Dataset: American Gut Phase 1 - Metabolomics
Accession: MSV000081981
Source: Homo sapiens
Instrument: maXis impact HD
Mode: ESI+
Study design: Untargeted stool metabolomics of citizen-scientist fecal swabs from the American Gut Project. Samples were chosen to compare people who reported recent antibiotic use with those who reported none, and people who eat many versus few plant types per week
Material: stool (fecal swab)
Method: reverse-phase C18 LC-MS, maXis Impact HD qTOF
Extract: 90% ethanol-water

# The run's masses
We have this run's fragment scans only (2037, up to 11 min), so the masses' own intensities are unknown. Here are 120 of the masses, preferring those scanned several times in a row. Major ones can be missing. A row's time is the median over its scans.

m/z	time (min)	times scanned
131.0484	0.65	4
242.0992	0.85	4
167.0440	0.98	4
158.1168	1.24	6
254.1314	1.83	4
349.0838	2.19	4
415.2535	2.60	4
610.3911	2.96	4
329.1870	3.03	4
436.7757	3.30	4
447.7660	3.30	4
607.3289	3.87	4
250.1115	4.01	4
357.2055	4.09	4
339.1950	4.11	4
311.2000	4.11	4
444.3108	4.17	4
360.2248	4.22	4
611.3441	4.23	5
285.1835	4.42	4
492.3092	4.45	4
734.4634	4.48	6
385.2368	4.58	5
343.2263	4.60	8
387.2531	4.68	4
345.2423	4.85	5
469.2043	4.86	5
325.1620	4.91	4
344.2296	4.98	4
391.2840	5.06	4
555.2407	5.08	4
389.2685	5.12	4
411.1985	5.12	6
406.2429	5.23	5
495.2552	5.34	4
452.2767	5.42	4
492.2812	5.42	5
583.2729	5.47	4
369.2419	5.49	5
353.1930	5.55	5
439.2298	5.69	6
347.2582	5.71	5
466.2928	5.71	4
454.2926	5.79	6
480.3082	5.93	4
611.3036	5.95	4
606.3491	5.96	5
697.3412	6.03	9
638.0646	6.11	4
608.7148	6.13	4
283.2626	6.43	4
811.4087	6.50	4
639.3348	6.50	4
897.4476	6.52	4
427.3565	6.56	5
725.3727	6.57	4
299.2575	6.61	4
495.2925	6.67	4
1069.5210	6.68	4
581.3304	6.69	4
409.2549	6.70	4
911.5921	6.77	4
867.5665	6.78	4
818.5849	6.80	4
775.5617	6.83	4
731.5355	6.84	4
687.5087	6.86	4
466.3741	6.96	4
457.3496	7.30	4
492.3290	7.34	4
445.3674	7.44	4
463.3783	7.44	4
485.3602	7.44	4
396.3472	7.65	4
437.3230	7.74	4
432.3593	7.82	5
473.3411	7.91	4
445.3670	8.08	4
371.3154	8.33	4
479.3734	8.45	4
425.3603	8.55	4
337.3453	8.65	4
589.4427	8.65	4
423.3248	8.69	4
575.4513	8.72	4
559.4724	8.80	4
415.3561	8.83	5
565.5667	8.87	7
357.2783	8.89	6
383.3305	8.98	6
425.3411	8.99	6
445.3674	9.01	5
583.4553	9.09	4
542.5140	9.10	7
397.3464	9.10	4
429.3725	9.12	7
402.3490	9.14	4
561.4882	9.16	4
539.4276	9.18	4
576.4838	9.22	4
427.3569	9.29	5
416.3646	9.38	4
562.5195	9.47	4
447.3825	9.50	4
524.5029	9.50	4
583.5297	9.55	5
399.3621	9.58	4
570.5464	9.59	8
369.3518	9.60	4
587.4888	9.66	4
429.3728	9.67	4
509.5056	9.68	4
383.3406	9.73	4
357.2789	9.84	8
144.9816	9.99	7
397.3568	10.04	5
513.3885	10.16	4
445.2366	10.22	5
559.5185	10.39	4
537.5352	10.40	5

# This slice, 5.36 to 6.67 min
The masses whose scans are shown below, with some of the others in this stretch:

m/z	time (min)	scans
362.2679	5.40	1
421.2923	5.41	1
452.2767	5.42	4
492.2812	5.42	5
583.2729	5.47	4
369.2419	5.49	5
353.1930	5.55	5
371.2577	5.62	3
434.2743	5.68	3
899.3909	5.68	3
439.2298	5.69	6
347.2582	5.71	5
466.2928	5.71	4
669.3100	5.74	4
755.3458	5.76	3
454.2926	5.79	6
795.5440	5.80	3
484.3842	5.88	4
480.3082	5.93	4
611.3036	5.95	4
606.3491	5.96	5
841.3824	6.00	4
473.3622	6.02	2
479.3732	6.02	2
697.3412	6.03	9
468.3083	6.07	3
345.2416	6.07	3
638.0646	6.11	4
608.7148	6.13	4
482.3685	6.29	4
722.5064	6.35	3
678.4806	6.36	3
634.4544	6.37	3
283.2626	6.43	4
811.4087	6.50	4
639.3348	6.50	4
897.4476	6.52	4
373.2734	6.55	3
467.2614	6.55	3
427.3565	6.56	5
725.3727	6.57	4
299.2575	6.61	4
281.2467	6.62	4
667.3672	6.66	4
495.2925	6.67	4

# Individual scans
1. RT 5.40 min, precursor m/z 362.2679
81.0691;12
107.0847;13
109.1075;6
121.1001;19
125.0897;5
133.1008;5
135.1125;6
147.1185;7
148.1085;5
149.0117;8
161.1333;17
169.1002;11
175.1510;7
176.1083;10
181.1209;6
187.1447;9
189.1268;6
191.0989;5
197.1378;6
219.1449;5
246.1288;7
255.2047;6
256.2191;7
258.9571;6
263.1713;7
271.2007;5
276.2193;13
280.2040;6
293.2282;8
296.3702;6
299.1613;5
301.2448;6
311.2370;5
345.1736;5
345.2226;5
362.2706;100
Fragments with one fitting formula: 133.1008 C10H13+, 121.1001 C9H13+, 107.0847 C8H11+, 81.0691 C6H9+.

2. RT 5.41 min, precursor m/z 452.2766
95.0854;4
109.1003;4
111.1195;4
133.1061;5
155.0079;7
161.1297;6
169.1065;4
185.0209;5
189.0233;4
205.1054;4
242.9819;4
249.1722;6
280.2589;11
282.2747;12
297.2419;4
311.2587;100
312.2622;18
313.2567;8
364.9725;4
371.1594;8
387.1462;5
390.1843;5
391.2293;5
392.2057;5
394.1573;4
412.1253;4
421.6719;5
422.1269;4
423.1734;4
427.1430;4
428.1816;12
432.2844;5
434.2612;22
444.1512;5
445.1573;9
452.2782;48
LPE 16:1, C21H42NO7P, [M+H]+; lysophosphatidylethanolamine by its class-specific fragments.
Fragment ions: 452.2782 = C21H43NO7P+ precursor | 311.2587 = C19H35O3+ | 297.2419 = C18H33O3+ | 185.0209 = C4H10O6P+

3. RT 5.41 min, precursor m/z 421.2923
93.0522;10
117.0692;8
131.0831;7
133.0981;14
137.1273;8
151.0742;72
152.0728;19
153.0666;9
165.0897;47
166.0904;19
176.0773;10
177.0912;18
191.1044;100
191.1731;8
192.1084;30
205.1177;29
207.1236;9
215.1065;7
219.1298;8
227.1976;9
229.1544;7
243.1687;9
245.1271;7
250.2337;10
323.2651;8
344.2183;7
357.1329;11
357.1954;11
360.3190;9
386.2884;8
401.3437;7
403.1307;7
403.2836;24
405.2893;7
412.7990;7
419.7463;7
Fragments with one fitting formula: 117.0692 C9H9+.

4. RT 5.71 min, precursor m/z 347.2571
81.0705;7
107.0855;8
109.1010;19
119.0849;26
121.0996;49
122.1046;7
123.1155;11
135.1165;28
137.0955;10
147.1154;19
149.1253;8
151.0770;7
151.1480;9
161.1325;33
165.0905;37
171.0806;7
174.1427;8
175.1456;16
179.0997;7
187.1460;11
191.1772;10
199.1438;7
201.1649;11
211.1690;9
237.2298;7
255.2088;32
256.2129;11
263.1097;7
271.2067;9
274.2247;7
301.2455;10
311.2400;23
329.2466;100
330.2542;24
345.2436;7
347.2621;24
Ion formula C22H35O3+; adduct and structure open.
Fragment ions: 330.2542 = C22H34O2+• | 329.2466 = C22H33O2+ loss of H2O | 255.2088 = C19H27+ loss of C3H8O3 | 211.1690 = C13H23O2+ | 171.0806 = C12H11O+ | 165.0905 = C10H13O2+ | 161.1325 = C12H17+ | 151.1480 = C11H19+ | 147.1154 = C11H15+ | 137.0955 = C9H13O+ | 135.1165 = C10H15+ | 123.1155 = C9H15+ | 119.0849 = C9H11+ | 109.1010 = C8H13+ | 107.0855 = C8H11+ | 81.0705 = C6H9+

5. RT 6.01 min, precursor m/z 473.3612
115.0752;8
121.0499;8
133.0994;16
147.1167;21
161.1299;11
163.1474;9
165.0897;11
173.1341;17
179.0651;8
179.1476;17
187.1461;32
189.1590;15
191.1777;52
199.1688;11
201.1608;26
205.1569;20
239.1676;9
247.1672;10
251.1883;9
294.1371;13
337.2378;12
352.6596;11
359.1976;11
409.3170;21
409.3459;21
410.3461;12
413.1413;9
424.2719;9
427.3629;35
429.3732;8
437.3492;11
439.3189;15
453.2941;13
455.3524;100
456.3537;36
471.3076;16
Ion formula C30H49O4+; adduct and structure open. Likely class: Prenol lipids.
Fragment ions: 455.3524 = C30H47O3+ loss of H2O | 439.3189 = C29H43O3+ | 429.3732 = C29H49O2+ loss of CO2 | 409.3459 = C29H45O+ loss of CH2O2 + H2O | 337.2378 = C20H33O4+ | 247.1672 = C16H23O2+ | 205.1569 = C14H21O+ | 199.1688 = C12H23O2+ | 191.1777 = C14H23+ | 187.1461 = C14H19+ | 165.0897 = C10H13O2+ | 163.1474 = C12H19+ | 147.1167 = C11H15+ | 121.0499 = C4H9O4+ | 115.0752 = C6H11O2+
Chance of each structure for C30H48O4 [M+H]+: Echinocystic acid, CC1(C)CCC2(C(=O)O)C(O)CC3(C)C(=CCC4C5(C)CCC(O)C(C)(C)C5CCC43C)C2C1 (0.23) | Corosolic acid, CC1CCC2(C(=O)O)CCC3(C)C(=CCC4C5(C)CC(O)C(O)C(C)(C)C5CCC43C)C2C1C (0.04) | none of these (0.73)

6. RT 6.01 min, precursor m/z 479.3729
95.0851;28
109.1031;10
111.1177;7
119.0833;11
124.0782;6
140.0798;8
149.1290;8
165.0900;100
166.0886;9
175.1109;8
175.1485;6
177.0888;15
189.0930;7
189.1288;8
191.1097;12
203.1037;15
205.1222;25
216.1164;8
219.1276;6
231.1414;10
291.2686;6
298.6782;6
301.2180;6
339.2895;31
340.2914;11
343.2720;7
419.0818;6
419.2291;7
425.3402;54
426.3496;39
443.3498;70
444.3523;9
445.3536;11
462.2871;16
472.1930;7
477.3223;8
C29H51O5+; most likely C29H50O5 as [M+H]+. No structure assigned. Likely class: Prenol lipids.
Fragment ions: 443.3498 = C29H47O3+ loss of 2 H2O | 426.3496 = C29H46O2+• | 425.3402 = C29H45O2+ loss of 3 H2O | 339.2895 = C21H39O3+ | 291.2686 = C20H35O+ | 205.1222 = C13H17O2+ | 175.1485 = C13H19+ | 175.1109 = C12H15O+ | 165.0900 = C10H13O2+ | 95.0851 = C7H11+
Chance of each structure for C29H50O5 [M+H]+: Cc1c(C)c2c(c(C)c1O)CCC(C)(CCCC(C)CCCC(C)(O)CCC(O)C(C)(C)O)O2 (0.29) | Cc1c(C)c2c(c(C)c1O)CCC(C)(CCCC(CO)CCCC(CO)CCCC(C)CO)O2 (0.07) | CCC(O)C(O)CCC(C)(O)CCCC(C)CCCC1(C)CCc2c(C)c(O)c(C)c(C)c2O1 (0.06) | none of these (0.58)

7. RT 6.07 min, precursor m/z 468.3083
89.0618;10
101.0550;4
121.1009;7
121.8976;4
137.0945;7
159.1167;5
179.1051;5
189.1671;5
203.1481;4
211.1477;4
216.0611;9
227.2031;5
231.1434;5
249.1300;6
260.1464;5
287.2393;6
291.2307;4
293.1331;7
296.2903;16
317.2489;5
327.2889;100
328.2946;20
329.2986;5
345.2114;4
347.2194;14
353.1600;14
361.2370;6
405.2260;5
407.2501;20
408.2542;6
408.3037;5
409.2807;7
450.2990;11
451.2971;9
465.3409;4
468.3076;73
Level 3: LPE 17:0 | C22H46NO7P | [M+H]+.
Fragment ions: 468.3076 = C22H47NO7P+ precursor | 327.2889 = C20H39O3+ | 291.2307 = C19H31O2+ | 216.0611 = C5H15NO6P+ | 211.1477 = C16H19+ | 179.1051 = C11H15O2+ | 159.1167 = C12H15+ | 137.0945 = C9H13O+ | 121.1009 = C9H13+

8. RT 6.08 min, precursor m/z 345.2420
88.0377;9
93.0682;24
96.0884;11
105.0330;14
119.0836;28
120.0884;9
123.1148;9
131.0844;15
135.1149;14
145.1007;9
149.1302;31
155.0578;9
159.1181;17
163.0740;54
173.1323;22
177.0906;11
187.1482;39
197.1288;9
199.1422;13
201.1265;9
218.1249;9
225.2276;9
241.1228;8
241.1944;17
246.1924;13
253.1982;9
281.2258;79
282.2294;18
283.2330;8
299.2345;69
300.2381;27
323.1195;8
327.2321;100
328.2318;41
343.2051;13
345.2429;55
Ion formula C22H33O3+; adduct and structure open.
Fragment ions: 345.2429 = C22H33O3+ precursor | 327.2321 = C22H31O2+ loss of H2O | 299.2345 = C21H31O+ loss of CH2O2 | 281.2258 = C21H29+ loss of CH2O2 + H2O | 241.1944 = C18H25+ | 201.1265 = C14H17O+ | 187.1482 = C14H19+ | 177.0906 = C11H13O2+ | 173.1323 = C13H17+ | 163.0740 = C10H11O2+ | 145.1007 = C11H13+ | 131.0844 = C10H11+ | 105.0330 = C7H5O+

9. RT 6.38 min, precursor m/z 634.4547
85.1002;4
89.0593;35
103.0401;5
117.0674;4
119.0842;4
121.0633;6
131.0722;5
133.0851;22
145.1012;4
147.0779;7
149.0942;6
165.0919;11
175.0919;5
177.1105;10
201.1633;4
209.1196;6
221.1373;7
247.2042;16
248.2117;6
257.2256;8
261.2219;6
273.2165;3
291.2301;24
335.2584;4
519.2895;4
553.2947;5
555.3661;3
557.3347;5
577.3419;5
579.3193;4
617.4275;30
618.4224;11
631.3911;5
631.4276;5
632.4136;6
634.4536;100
Ion formula C33H64NO10+; adduct and structure open.
Fragment ions: 634.4536 = C33H64NO10+ precursor | 618.4224 = C32H60NO10+ loss of CH4 | 335.2584 = C21H35O3+ | 291.2301 = C19H31O2+ | 257.2256 = C19H29+ | 248.2117 = C17H28O+• | 247.2042 = C17H27O+ | 221.1373 = C10H21O5+ | 209.1196 = C15H15N+• | 201.1633 = C15H21+ | 177.1105 = C8H17O4+ | 145.1012 = C11H13+ | 133.0851 = C6H13O3+ | 119.0842 = C9H11+ | 89.0593 = C4H9O2+ | 85.1002 = C6H13+

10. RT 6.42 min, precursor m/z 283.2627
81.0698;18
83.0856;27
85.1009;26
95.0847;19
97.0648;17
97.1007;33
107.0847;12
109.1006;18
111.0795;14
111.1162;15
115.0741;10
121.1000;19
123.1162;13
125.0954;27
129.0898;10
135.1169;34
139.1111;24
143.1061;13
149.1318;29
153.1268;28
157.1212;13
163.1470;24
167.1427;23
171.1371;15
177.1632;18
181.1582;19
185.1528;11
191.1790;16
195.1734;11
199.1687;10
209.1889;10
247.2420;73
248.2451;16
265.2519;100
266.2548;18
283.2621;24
Ion formula C18H35O2+; adduct and structure open.
Fragment ions: 283.2621 = C18H35O2+ precursor | 265.2519 = C18H33O+ loss of H2O | 247.2420 = C18H31+ loss of 2 H2O | 209.1889 = C14H25O+ loss of C4H10O | 199.1687 = C12H23O2+ loss of C6H12 | 195.1734 = C13H23O+ loss of C5H12O | 185.1528 = C11H21O2+ loss of C7H14 | 181.1582 = C12H21O+ | 171.1371 = C10H19O2+ | 167.1427 = C11H19O+ | 157.1212 = C9H17O2+ | 153.1268 = C10H17O+ | 149.1318 = C11H17+ | 143.1061 = C8H15O2+ | 139.1111 = C9H15O+ | 135.1169 = C10H15+ | 129.0898 = C7H13O2+ | 125.0954 = C8H13O+ | 123.1162 = C9H15+ | 121.1000 = C9H13+ | 115.0741 = C6H11O2+ | 111.1162 = C8H15+ | 111.0795 = C7H11O+ | 109.1006 = C8H13+ | 107.0847 = C8H11+ | 97.1007 = C7H13+ | 97.0648 = C6H9O+ | 95.0847 = C7H11+ | 85.1009 = C6H13+ | 83.0856 = C6H11+ | 81.0698 = C6H9+

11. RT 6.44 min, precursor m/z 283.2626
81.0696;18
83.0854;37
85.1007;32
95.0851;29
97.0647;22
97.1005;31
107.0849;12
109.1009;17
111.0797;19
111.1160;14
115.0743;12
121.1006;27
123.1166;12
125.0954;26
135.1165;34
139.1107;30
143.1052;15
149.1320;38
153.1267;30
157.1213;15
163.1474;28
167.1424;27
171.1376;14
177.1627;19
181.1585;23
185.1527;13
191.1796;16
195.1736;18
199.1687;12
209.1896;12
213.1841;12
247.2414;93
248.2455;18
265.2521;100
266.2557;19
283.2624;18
Ion formula C18H35O2+; adduct and structure open.
Fragment ions: 283.2624 = C18H35O2+ precursor | 265.2521 = C18H33O+ loss of H2O | 247.2414 = C18H31+ loss of 2 H2O | 213.1841 = C13H25O2+ loss of C5H10 | 209.1896 = C14H25O+ loss of C4H10O | 199.1687 = C12H23O2+ loss of C6H12 | 195.1736 = C13H23O+ loss of C5H12O | 185.1527 = C11H21O2+ loss of C7H14 | 181.1585 = C12H21O+ | 171.1376 = C10H19O2+ | 167.1424 = C11H19O+ | 157.1213 = C9H17O2+ | 153.1267 = C10H17O+ | 149.1320 = C11H17+ | 143.1052 = C8H15O2+ | 139.1107 = C9H15O+ | 135.1165 = C10H15+ | 125.0954 = C8H13O+ | 123.1166 = C9H15+ | 121.1006 = C9H13+ | 115.0743 = C6H11O2+ | 111.1160 = C8H15+ | 111.0797 = C7H11O+ | 109.1009 = C8H13+ | 107.0849 = C8H11+ | 97.1005 = C7H13+ | 97.0647 = C6H9O+ | 95.0851 = C7H11+ | 85.1007 = C6H13+ | 83.0854 = C6H11+ | 81.0696 = C6H9+

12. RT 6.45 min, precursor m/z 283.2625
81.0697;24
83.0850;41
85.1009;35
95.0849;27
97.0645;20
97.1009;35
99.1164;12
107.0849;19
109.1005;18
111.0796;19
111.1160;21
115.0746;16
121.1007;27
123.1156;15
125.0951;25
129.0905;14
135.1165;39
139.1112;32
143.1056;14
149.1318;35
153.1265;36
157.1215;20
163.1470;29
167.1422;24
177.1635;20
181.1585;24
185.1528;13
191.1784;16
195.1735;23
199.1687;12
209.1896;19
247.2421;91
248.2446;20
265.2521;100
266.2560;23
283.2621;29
Ion formula C18H35O2+; adduct and structure open.
Fragment ions: 283.2621 = C18H35O2+ precursor | 265.2521 = C18H33O+ loss of H2O | 247.2421 = C18H31+ loss of 2 H2O | 209.1896 = C14H25O+ loss of C4H10O | 199.1687 = C12H23O2+ loss of C6H12 | 195.1735 = C13H23O+ loss of C5H12O | 185.1528 = C11H21O2+ loss of C7H14 | 181.1585 = C12H21O+ | 167.1422 = C11H19O+ | 157.1215 = C9H17O2+ | 153.1265 = C10H17O+ | 149.1318 = C11H17+ | 143.1056 = C8H15O2+ | 139.1112 = C9H15O+ | 135.1165 = C10H15+ | 129.0905 = C7H13O2+ | 125.0951 = C8H13O+ | 123.1156 = C9H15+ | 121.1007 = C9H13+ | 115.0746 = C6H11O2+ | 111.1160 = C8H15+ | 111.0796 = C7H11O+ | 109.1005 = C8H13+ | 107.0849 = C8H11+ | 99.1164 = C7H15+ | 97.1009 = C7H13+ | 97.0645 = C6H9O+ | 95.0849 = C7H11+ | 85.1009 = C6H13+ | 83.0850 = C6H11+ | 81.0697 = C6H9+

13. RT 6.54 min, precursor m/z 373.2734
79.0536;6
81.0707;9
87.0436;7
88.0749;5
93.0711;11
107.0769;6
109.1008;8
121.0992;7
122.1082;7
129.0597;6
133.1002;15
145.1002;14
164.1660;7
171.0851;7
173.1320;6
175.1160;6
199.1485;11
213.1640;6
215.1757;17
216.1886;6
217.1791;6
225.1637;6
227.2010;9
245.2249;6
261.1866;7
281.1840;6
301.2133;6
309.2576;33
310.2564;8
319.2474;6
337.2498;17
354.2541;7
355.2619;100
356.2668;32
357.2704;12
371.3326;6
Ion formula C24H37O3+; adduct and structure open. Likely class: Steroids and steroid derivatives.
Fragment ions: 355.2619 = C24H35O2+ loss of H2O | 337.2498 = C24H33O+ loss of 2 H2O | 309.2576 = C23H33+ loss of CH2O2 + H2O | 301.2133 = C20H29O2+ loss of C4H8O | 245.2249 = C18H29+ | 227.2010 = C14H27O2+ | 225.1637 = C17H21+ | 217.1791 = C12H25O3+ | 213.1640 = C16H21+ | 199.1485 = C15H19+ | 173.1320 = C13H17+ | 145.1002 = C11H13+ | 133.1002 = C10H13+ | 109.1008 = C8H13+ | 87.0436 = C4H7O2+ | 79.0536 = C6H7+

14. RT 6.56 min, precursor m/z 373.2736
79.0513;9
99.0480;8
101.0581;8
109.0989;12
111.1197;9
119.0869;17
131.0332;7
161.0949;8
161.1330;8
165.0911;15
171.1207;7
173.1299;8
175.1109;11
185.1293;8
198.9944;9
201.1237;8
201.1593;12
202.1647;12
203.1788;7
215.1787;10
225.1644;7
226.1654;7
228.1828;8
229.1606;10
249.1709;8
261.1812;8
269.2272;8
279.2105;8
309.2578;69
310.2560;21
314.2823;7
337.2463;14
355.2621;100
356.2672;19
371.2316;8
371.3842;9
Ion formula C24H37O3+; adduct and structure open. Likely class: Steroids and steroid derivatives.
Fragment ions: 355.2621 = C24H35O2+ loss of H2O | 309.2578 = C23H33+ loss of CH2O2 + H2O | 279.2105 = C21H27+ | 215.1787 = C16H23+ | 203.1788 = C15H23+ | 175.1109 = C12H15O+ | 165.0911 = C10H13O2+ | 161.0949 = C11H13O+

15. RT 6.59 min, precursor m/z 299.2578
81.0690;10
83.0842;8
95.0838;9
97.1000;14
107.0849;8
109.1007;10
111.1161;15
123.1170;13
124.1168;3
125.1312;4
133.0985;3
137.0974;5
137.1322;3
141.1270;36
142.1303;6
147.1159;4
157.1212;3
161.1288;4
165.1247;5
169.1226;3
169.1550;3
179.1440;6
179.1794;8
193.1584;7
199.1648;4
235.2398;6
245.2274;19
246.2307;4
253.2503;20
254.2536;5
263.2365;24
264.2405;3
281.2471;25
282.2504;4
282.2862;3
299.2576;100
Ion formula C18H35O3+; adduct and structure open.
Fragment ions: 299.2576 = C18H35O3+ precursor | 281.2471 = C18H33O2+ loss of H2O | 263.2365 = C18H31O+ loss of 2 H2O | 253.2503 = C17H33O+ loss of CH2O2 | 235.2398 = C17H31+ loss of CH2O2 + H2O | 179.1794 = C13H23+ | 169.1226 = C10H17O2+ | 157.1212 = C9H17O2+ | 147.1159 = C11H15+ | 141.1270 = C9H17O+ | 137.1322 = C10H17+ | 125.1312 = C9H17+ | 123.1170 = C9H15+ | 111.1161 = C8H15+ | 109.1007 = C8H13+ | 107.0849 = C8H11+ | 97.1000 = C7H13+ | 83.0842 = C6H11+ | 81.0690 = C6H9+

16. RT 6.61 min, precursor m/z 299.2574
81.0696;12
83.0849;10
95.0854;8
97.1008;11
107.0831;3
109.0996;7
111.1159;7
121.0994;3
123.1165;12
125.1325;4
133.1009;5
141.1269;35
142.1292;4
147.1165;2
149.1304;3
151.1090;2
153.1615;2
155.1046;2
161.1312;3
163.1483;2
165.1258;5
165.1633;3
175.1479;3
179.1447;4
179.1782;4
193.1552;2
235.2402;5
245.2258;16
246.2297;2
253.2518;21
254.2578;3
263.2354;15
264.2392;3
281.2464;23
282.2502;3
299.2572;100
Ion formula C18H35O3+; adduct and structure open. Likely class: Fatty Acyls.
Fragment ions: 299.2572 = C18H35O3+ precursor | 281.2464 = C18H33O2+ loss of H2O | 263.2354 = C18H31O+ loss of 2 H2O | 253.2518 = C17H33O+ loss of CH2O2 | 245.2258 = C18H29+ loss of 3 H2O | 235.2402 = C17H31+ loss of CH2O2 + H2O | 179.1782 = C13H23+ | 165.1633 = C12H21+ | 163.1483 = C12H19+ | 161.1312 = C12H17+ | 147.1165 = C11H15+ | 141.1269 = C9H17O+ | 133.1009 = C10H13+ | 125.1325 = C9H17+ | 123.1165 = C9H15+ | 111.1159 = C8H15+ | 97.1008 = C7H13+ | 95.0854 = C7H11+ | 83.0849 = C6H11+ | 81.0696 = C6H9+

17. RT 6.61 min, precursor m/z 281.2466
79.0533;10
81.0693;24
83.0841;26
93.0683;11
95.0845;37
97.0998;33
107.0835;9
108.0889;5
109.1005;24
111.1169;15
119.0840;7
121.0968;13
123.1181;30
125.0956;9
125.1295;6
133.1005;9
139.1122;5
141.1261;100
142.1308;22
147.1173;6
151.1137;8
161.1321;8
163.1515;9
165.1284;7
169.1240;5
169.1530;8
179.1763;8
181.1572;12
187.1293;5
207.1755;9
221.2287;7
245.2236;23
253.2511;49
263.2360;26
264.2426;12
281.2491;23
Ion formula C18H33O2+; adduct and structure open.
Fragment ions: 281.2491 = C18H33O2+ precursor | 263.2360 = C18H31O+ loss of H2O | 253.2511 = C17H33O+ loss of CO | 181.1572 = C12H21O+ | 141.1261 = C9H17O+ | 133.1005 = C10H13+ | 125.0956 = C8H13O+ | 119.0840 = C9H11+ | 111.1169 = C8H15+ | 109.1005 = C8H13+ | 97.0998 = C7H13+ | 95.0845 = C7H11+ | 81.0693 = C6H9+ | 79.0533 = C6H7+

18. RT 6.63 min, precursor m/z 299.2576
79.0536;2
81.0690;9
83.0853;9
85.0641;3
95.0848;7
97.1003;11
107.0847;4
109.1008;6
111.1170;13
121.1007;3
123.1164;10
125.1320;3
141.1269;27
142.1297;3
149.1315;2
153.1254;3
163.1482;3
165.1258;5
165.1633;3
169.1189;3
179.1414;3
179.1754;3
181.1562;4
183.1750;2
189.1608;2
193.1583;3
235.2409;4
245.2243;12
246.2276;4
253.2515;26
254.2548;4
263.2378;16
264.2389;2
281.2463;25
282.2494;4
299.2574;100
Ion formula C18H35O3+; adduct and structure open.
Fragment ions: 299.2574 = C18H35O3+ precursor | 281.2463 = C18H33O2+ loss of H2O | 253.2515 = C17H33O+ loss of CH2O2 | 245.2243 = C18H29+ loss of 3 H2O | 235.2409 = C17H31+ loss of CH2O2 + H2O | 165.1633 = C12H21+ | 163.1482 = C12H19+ | 149.1315 = C11H17+ | 141.1269 = C9H17O+ | 125.1320 = C9H17+ | 123.1164 = C9H15+ | 121.1007 = C9H13+ | 111.1170 = C8H15+ | 109.1008 = C8H13+ | 107.0847 = C8H11+ | 97.1003 = C7H13+ | 95.0848 = C7H11+ | 85.0641 = C5H9O+ | 83.0853 = C6H11+ | 81.0690 = C6H9+ | 79.0536 = C6H7+

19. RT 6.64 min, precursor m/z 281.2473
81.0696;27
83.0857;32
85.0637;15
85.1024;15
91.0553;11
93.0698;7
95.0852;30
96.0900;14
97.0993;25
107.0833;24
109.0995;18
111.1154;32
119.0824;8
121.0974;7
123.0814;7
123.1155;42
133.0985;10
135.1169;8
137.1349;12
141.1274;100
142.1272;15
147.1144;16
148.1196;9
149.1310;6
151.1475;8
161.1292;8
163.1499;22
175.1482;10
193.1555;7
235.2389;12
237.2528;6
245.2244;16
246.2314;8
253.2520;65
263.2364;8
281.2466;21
Ion formula C18H33O2+; adduct and structure open.
Fragment ions: 281.2466 = C18H33O2+ precursor | 263.2364 = C18H31O+ loss of H2O | 253.2520 = C17H33O+ loss of CO | 245.2244 = C18H29+ loss of 2 H2O | 151.1475 = C11H19+ | 149.1310 = C11H17+ | 141.1274 = C9H17O+ | 135.1169 = C10H15+ | 123.1155 = C9H15+ | 111.1154 = C8H15+ | 95.0852 = C7H11+ | 93.0698 = C7H9+ | 85.0637 = C5H9O+ | 83.0857 = C6H11+ | 81.0696 = C6H9+

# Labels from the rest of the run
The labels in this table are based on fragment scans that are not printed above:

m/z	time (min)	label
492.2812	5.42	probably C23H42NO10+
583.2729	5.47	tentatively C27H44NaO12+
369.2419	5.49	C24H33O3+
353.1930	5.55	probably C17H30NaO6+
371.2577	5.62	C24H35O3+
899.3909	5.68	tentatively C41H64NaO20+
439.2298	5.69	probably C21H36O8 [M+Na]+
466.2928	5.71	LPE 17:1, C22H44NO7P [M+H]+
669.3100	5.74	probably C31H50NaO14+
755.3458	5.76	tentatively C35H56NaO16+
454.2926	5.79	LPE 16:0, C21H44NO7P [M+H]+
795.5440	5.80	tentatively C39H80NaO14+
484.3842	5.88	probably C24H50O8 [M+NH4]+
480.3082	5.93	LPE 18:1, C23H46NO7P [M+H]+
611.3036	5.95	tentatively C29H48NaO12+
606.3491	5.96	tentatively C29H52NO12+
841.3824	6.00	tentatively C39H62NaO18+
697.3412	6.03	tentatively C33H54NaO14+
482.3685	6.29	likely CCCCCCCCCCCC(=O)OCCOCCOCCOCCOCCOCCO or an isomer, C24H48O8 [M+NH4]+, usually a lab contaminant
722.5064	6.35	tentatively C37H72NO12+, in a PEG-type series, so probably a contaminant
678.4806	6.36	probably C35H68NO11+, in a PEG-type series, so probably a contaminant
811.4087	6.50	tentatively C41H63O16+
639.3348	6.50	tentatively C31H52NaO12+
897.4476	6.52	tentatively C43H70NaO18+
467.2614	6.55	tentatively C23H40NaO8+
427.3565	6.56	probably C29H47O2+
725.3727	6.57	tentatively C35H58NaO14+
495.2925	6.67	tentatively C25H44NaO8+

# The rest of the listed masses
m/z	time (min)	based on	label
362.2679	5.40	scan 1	no label
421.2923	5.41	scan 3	no label
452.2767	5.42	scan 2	LPE 16:1, C21H42NO7P [M+H]+
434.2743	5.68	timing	probably [M+NH4]+ of the molecule that gives 439.2298 (C21H36O8)
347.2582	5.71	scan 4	C22H35O3+
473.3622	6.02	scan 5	C30H49O4+
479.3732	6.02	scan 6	probably C29H50O5 [M+H]+
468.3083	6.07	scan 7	LPE 17:0, C22H46NO7P [M+H]+
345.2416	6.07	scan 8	C22H33O3+
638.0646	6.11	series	likely a PEG-type polymer or detergent, one of a series 44.026 Da apart in neutral mass
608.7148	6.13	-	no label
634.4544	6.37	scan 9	C33H64NO10+, in a PEG-type series, so probably a contaminant
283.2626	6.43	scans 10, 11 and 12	C18H35O2+
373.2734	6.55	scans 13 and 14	C24H37O3+
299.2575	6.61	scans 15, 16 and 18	C18H35O3+
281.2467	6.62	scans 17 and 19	C18H33O2+
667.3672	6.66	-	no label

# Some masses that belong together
- At 5.69 min, 2 masses probably come from one molecule, C21H36O8: 439.2298 [M+Na]+ and 434.2743 [M+NH4]+.